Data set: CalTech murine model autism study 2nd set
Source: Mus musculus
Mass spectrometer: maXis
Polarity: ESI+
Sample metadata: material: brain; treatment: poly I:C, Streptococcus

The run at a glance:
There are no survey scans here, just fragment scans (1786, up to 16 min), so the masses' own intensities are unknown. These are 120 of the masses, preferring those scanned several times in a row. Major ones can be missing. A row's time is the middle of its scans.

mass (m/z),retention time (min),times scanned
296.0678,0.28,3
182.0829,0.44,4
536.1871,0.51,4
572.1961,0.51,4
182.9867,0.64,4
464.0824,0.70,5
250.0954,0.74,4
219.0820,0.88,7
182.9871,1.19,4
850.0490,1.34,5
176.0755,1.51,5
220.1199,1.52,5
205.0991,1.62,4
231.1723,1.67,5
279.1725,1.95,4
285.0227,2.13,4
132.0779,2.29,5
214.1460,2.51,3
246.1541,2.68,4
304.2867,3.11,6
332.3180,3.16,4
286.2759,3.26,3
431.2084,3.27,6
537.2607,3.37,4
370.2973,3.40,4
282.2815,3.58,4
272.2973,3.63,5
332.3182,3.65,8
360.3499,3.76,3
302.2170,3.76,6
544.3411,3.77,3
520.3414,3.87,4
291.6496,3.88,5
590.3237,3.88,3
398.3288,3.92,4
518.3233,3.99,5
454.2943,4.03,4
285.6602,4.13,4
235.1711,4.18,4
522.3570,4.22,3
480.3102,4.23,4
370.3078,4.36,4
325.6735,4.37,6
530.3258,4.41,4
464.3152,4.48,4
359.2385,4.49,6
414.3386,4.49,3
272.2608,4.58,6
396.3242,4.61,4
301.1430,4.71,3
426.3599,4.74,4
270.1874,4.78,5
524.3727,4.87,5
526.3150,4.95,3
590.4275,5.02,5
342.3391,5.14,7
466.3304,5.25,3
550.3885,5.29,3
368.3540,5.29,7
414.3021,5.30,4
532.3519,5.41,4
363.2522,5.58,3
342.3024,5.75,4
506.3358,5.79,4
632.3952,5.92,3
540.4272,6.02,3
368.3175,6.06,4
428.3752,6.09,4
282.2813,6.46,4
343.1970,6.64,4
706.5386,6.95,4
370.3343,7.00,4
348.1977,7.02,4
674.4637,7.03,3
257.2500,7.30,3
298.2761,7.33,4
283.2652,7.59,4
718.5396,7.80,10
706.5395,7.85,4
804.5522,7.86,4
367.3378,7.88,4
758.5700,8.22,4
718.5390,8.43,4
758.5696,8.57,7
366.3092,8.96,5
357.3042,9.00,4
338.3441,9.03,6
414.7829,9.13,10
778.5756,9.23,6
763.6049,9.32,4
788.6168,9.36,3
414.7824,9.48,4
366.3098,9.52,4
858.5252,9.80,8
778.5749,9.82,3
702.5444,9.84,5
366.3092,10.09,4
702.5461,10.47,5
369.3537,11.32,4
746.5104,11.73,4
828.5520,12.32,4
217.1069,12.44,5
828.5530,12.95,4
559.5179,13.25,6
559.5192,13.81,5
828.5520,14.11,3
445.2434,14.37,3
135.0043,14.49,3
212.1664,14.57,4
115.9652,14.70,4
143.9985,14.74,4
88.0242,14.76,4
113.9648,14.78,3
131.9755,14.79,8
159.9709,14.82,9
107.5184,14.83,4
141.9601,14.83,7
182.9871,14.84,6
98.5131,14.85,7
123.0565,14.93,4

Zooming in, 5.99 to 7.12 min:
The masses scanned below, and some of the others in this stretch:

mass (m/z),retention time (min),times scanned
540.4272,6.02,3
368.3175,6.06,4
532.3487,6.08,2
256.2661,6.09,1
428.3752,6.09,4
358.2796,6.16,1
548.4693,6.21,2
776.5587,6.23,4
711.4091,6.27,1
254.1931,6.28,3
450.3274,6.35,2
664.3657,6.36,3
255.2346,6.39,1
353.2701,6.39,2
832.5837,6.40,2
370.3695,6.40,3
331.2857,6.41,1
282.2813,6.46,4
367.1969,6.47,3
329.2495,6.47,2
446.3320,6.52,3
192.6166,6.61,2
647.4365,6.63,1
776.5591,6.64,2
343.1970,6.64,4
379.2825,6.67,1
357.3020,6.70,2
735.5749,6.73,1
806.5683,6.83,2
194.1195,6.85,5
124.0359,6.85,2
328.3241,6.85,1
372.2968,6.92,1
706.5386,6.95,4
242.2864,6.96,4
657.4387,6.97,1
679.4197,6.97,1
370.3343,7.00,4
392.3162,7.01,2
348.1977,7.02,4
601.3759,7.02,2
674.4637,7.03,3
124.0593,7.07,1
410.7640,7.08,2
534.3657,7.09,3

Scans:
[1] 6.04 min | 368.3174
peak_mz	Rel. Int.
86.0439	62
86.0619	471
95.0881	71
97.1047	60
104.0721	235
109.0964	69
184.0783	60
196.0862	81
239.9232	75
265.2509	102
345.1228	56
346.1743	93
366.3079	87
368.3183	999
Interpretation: Ion C22H42NO3+, likely [M+H]+ of C22H41NO3; structure open.

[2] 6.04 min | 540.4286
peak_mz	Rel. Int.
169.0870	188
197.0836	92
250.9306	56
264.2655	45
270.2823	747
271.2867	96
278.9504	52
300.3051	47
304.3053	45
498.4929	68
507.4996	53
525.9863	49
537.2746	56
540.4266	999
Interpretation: Formula candidates: C31H58NO6+, score 0.31.

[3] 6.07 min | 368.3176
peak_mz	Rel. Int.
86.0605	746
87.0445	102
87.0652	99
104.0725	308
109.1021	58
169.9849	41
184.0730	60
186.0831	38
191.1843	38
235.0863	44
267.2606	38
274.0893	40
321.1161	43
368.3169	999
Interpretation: Ion C22H42NO3+, likely [M+H]+ of C22H41NO3; structure open. Estimated probability 0.99.

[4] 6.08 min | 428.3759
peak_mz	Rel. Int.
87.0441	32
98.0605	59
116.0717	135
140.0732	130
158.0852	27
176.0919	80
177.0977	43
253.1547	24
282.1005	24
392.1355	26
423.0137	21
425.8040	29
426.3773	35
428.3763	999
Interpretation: Ion formula probably C25H50NO4+.

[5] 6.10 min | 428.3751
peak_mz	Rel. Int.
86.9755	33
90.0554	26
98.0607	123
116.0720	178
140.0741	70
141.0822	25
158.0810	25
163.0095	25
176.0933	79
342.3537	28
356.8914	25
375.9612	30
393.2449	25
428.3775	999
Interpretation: Ion formula probably C25H50NO4+. Estimated probability 0.79.

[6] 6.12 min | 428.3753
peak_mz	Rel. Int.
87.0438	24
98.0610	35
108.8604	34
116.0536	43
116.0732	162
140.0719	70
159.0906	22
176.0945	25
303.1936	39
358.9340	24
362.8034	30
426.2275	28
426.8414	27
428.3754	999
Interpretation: Ion formula probably C25H50NO4+. This scan alone may not settle the call.

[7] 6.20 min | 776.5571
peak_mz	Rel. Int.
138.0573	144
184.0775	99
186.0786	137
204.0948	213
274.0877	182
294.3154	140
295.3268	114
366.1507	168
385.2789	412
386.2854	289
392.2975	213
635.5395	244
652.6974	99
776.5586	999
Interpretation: Losses from the precursor: C2H8NO4P to 635.5395. Ion formula probably C45H79NO7P+. Estimated probability 0.61.

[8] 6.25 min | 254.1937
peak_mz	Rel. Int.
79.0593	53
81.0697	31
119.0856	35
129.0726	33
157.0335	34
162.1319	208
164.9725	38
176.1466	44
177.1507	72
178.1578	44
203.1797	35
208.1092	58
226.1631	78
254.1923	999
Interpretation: Losses from the precursor: C2H4 to 226.1631, C6H6 to 176.1466. Ion formula probably C18H24N+. This scan alone may not settle the call.

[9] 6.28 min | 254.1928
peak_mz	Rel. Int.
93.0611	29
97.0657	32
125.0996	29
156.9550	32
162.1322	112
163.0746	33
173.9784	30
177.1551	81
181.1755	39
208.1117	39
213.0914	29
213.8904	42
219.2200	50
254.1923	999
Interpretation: Ion formula probably C18H24N+. This scan alone may not settle the call.

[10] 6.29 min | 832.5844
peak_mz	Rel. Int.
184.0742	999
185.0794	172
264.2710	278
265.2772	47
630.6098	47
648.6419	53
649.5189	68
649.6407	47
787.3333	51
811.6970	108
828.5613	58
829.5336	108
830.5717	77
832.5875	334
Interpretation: Likely the lipid PC 40:7 (C48H82NO8P, [M+H]+). Estimated probability 0.80.

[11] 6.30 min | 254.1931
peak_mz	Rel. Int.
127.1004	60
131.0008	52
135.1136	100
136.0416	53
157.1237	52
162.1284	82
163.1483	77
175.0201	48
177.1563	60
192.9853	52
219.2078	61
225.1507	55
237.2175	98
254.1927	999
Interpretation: Ion formula probably C18H24N+. This scan alone may not settle the call.

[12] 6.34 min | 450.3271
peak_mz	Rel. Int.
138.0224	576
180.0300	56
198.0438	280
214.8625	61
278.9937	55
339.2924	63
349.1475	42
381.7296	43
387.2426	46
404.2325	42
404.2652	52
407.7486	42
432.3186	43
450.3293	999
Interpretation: Formula candidates: C23H48NO5S+, score 0.43.

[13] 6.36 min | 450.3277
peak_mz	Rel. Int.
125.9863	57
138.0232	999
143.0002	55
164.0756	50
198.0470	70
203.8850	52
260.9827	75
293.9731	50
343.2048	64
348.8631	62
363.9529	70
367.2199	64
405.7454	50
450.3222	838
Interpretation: Formula candidates: C23H48NO5S+, score 0.11.

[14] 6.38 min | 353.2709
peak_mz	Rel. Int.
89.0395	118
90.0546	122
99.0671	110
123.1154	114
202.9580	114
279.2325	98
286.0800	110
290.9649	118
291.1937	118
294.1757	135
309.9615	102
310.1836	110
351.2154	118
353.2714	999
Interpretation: Ion formula probably C21H37O4+. This scan alone may not settle the call.

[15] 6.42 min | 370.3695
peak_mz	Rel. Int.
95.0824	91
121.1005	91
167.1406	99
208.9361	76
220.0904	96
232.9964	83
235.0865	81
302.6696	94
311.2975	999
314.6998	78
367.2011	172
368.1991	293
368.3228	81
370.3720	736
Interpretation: Losses from the precursor: C3H9N to 311.2975. Ion formula probably C23H48NO2+. Estimated probability 0.55.

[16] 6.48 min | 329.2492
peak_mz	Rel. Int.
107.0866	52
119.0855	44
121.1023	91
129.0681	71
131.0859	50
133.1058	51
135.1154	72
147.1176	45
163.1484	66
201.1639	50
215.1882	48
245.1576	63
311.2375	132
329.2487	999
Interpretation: The ion is C22H33O2+. Estimated probability 0.99.

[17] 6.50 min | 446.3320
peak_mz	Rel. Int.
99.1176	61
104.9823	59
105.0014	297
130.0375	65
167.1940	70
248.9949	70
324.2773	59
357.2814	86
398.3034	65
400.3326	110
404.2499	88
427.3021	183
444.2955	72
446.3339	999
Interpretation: Low-mass fragments fit 99.1176 C7H15+.

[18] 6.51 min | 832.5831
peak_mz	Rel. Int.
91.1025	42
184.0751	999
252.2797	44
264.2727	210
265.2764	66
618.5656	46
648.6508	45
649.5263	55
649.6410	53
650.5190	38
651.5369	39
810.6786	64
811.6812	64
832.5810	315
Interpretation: Level 3: PC 40:7 | C48H82NO8P | [M+H]+.

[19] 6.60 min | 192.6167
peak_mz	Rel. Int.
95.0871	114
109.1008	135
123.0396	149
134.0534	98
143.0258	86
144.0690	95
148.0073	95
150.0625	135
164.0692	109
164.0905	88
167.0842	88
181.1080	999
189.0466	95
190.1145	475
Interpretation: Not annotated.

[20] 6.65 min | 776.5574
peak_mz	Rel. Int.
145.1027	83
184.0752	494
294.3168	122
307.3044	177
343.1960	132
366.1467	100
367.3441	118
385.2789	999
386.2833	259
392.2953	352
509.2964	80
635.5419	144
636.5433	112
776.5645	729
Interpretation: The ion is C45H79NO7P+. Estimated probability 0.97. Likely class: Glycerophospholipids.

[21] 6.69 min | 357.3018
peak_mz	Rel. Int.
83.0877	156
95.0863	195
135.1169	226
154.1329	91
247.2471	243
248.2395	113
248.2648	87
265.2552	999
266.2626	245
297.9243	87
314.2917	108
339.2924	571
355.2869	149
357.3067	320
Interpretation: Ion C21H41O4+, likely [M+H]+ of C21H40O4; structure open. Estimated probability 0.93. Likely class: Glycerolipids.

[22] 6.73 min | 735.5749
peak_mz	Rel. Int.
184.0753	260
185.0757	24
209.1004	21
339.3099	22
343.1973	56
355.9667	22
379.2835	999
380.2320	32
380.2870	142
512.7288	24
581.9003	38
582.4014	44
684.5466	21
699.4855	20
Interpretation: Appears at about the same time as scan 21, and the two masses fit one molecule, C21H40O4, as [M+H]+ there and [2M+Na]+ here. So this ion is probably C42H80NaO8+.

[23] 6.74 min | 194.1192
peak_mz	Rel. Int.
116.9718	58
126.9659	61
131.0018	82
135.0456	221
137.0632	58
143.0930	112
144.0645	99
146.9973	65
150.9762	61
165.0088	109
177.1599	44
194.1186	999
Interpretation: Losses from the precursor: C3H9N to 135.0456. Ion formula probably C11H16NO2+. This scan alone may not settle the call.

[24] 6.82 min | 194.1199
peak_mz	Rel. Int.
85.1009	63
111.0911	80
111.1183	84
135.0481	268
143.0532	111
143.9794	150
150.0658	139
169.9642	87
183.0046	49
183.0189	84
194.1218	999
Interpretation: Losses from the precursor: C3H9N to 135.0481. Low-mass fragments fit 111.1183 C8H15+, 85.1009 C6H13+.

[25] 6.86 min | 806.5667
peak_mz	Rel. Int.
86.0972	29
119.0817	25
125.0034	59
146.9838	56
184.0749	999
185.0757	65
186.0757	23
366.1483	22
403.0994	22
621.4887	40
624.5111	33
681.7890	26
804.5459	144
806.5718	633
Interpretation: Ion C46H81NO8P+, likely [M+H]+ of C46H80NO8P; structure open. Estimated probability 0.90. Likely class: Glycerophospholipids.

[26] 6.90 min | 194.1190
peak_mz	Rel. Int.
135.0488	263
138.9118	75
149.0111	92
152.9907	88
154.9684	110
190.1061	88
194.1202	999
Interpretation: Ion formula probably C11H16NO2+. This scan alone may not settle the call.

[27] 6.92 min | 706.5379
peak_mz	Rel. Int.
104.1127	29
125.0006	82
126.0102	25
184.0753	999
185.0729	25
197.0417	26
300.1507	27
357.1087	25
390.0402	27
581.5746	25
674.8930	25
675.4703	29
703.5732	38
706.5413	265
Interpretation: [M+H]+ of PC 30:0, C38H76NO8P (rule-based lipid annotation).

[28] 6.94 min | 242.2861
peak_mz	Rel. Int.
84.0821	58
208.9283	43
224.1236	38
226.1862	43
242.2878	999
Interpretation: Ion formula probably C16H36N+.

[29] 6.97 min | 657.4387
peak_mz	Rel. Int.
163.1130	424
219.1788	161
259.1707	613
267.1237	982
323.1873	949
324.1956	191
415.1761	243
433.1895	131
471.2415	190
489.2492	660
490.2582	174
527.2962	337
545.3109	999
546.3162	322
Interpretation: Tentatively CC(C)(C)c1cc(CCC(=O)OCC(CO)(CO)COC(=O)CCc2cc(C(C)(C)C)c(O)c(C(C)(C)C)c2)cc(C(C)(C)C)c1O or a related isomer (C39H60O8, [M+H]+). Estimated probability 0.52.
Possible structures for C39H60O8 [M+H]+ (probability):
- CC(C)(C)c1cc(CCC(=O)OCC(CO)(CO)COC(=O)CCc2cc(C(C)(C)C)c(O)c(C(C)(C)C)c2)cc(C(C)(C)C)c1O (0.35)
- CC(C)(C)c1cc(CCC(=O)OCC(C)(COC(=O)CCc2cc(C(C)(C)C)c(O)c(C(C)(C)C)c2)C(O)O)cc(C(C)(C)C)c1O (0.04)
- not listed (0.61)

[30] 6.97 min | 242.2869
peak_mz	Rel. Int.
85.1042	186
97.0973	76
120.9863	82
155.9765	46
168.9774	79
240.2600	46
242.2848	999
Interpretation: The ion is C16H36N+. This scan alone may not settle the call.

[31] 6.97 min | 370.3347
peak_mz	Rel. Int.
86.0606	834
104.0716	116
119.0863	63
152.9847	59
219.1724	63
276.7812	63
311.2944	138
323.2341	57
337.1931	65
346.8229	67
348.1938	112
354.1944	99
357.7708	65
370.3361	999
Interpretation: Ion formula probably C22H44NO3+. Estimated probability 0.55.

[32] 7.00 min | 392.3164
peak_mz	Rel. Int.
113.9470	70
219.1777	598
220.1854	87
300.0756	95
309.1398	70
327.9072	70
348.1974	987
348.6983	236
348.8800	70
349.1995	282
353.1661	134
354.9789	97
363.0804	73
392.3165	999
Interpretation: Ion formula probably C22H43NNaO3+. Another ion of the same compound would help confirm this. Much of the strong signal is not assigned to this ion.

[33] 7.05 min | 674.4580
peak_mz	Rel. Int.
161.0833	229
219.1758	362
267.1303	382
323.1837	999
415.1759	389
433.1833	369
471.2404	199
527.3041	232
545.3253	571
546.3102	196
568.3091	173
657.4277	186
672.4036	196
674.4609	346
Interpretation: Appears at about the same time as scan 29, and together they fit one molecule, C39H60O8, as [M+H]+ there and [M+NH4]+ here. The ion is then C39H64NO8+.

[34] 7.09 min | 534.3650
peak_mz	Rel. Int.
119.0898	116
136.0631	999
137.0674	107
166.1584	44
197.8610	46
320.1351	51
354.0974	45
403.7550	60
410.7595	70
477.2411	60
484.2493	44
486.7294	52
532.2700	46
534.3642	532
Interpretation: Formula candidates: C27H52NO9+, score 0.08.

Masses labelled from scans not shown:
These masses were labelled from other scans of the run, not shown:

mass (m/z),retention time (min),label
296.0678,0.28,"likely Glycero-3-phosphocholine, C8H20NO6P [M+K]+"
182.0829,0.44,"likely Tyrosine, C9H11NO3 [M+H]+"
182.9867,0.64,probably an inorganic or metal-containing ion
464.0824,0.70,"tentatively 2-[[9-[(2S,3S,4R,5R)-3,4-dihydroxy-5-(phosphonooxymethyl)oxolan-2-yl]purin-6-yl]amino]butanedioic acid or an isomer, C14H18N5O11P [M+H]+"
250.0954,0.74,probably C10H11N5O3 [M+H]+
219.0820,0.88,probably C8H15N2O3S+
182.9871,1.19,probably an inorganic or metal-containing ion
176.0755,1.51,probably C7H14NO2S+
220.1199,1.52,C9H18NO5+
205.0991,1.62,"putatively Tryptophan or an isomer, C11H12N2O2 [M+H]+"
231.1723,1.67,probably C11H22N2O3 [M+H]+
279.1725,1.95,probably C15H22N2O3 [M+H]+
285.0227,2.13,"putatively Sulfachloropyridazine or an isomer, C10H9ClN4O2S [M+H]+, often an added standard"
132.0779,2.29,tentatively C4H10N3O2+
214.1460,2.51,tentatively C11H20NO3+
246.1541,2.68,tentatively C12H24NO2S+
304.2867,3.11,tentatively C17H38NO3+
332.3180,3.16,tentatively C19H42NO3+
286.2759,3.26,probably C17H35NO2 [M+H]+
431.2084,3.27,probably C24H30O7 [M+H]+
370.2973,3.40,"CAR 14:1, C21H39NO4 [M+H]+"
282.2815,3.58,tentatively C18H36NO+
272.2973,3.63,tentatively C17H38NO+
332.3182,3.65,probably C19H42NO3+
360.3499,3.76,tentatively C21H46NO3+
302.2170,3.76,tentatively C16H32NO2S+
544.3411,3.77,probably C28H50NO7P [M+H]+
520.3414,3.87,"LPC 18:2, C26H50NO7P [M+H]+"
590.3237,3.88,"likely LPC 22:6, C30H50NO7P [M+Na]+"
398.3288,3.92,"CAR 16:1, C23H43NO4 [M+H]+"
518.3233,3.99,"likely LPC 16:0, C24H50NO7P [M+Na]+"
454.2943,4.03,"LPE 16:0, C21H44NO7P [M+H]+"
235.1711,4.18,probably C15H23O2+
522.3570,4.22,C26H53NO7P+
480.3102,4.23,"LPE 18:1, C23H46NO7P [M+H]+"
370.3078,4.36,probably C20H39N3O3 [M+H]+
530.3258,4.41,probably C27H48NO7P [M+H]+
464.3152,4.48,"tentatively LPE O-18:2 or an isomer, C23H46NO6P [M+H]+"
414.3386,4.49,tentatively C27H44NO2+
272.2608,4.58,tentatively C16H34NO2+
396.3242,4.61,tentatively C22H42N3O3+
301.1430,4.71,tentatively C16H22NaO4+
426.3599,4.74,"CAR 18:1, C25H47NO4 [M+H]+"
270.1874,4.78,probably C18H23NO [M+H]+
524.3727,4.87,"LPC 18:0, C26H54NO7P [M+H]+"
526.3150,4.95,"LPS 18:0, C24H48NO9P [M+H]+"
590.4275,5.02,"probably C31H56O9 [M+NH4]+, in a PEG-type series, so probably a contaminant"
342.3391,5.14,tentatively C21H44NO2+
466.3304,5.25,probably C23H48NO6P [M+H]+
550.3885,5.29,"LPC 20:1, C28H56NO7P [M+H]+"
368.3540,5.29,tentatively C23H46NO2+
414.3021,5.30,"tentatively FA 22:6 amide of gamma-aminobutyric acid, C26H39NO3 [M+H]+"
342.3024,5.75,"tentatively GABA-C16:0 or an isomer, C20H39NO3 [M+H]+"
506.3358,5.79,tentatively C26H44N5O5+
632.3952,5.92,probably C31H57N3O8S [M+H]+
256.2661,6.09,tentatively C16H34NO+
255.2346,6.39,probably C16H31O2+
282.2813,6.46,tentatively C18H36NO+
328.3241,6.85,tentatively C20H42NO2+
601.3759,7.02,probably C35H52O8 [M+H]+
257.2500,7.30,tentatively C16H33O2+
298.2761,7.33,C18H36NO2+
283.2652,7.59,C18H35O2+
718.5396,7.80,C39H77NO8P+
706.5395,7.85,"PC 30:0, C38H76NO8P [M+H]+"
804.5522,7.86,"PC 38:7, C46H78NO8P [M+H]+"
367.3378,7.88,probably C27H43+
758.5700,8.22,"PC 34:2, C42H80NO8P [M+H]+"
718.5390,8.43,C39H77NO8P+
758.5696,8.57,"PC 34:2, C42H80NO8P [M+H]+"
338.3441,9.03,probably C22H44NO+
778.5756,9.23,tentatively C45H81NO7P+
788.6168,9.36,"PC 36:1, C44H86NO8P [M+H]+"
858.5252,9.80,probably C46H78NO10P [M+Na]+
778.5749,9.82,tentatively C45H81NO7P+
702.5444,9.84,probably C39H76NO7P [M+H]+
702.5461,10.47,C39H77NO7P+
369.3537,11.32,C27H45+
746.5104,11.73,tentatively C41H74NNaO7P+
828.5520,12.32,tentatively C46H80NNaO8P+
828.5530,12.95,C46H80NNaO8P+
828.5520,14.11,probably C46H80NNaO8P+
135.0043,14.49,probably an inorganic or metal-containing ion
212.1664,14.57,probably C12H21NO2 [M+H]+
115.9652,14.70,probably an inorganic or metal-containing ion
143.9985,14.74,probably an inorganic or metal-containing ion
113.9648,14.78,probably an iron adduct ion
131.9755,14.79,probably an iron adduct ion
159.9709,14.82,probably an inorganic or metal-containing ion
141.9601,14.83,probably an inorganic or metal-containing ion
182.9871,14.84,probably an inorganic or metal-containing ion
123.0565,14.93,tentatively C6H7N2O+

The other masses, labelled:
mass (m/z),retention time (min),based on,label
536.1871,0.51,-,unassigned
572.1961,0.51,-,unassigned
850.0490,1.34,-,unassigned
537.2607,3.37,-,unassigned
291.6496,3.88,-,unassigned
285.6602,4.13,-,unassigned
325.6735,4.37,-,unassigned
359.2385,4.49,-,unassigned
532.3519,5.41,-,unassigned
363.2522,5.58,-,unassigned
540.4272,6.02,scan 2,unassigned
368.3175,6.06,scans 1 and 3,probably C22H41NO3 [M+H]+
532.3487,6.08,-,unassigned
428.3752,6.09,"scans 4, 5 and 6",tentatively C25H50NO4+
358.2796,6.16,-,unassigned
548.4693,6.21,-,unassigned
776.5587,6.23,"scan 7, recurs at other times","tentatively C45H79NO7P+ (perhaps background, or a peak's tail)"
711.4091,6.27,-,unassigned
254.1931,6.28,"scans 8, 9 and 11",tentatively C18H24N+
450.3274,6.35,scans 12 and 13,unassigned
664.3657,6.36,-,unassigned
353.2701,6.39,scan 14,tentatively C21H37O4+
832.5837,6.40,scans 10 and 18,"likely PC 40:7, C48H82NO8P [M+H]+"
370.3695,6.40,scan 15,tentatively C23H48NO2+
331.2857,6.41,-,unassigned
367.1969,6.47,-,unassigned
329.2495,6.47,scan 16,C22H33O2+
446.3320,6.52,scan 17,unassigned
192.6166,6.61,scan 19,unassigned
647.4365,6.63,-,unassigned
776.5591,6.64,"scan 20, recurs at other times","C45H79NO7P+ (perhaps background, or a peak's tail)"
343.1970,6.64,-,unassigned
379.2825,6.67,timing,probably [M+Na]+ of the molecule that gives 357.3020 (C21H40O4)
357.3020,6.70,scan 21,probably C21H40O4 [M+H]+
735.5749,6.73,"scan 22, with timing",probably [2M+Na]+ of the molecule that gives 357.3020 (C21H40O4)
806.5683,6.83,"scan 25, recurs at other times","probably C46H80NO8P [M+H]+ (perhaps background, or a peak's tail)"
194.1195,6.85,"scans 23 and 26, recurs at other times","tentatively C11H16NO2+ (perhaps background, or a peak's tail)"
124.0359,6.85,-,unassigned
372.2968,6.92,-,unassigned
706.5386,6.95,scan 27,"PC 30:0, C38H76NO8P [M+H]+"
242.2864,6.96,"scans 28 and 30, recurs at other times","tentatively C16H36N+ (perhaps background, or a peak's tail)"
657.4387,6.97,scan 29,"tentatively CC(C)(C)c1cc(CCC(=O)OCC(CO)(CO)COC(=O)CCc2cc(C(C)(C)C)c(O)c(C(C)(C)C)c2)cc(C(C)(C)C)c1O or an isomer, C39H60O8 [M+H]+, usually a lab contaminant"
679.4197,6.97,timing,"probably [M+Na]+ of the molecule that gives 657.4387 (C39H60O8), usually a lab contaminant"
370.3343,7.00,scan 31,tentatively C22H44NO3+
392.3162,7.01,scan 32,tentatively C22H43NNaO3+ (the spectrum may be mixed)
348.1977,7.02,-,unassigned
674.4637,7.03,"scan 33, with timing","probably [M+NH4]+ of the molecule that gives 657.4387 (C39H60O8), usually a lab contaminant"
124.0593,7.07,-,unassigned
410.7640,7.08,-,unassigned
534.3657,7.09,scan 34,unassigned
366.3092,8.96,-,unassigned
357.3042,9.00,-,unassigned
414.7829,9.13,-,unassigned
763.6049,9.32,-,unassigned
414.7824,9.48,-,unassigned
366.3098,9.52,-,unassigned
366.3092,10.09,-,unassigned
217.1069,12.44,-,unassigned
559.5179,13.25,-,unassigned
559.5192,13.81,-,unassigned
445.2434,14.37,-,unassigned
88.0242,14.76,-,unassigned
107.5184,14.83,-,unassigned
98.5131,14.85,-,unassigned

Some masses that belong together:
- At 6.70 min, 3 masses probably come from one molecule, C21H40O4: 357.3020 [M+H]+, 379.2825 [M+Na]+ and 735.5749 [2M+Na]+.
- At 6.97 min, 3 masses probably come from one molecule, tentatively CC(C)(C)c1cc(CCC(=O)OCC(CO)(CO)COC(=O)CCc2cc(C(C)(C)C)c(O)c(C(C)(C)C)c2)cc(C(C)(C)C)c1O or an isomer (C39H60O8), usually a lab contaminant: 657.4387 [M+H]+, 679.4197 [M+Na]+ and 674.4637 [M+NH4]+.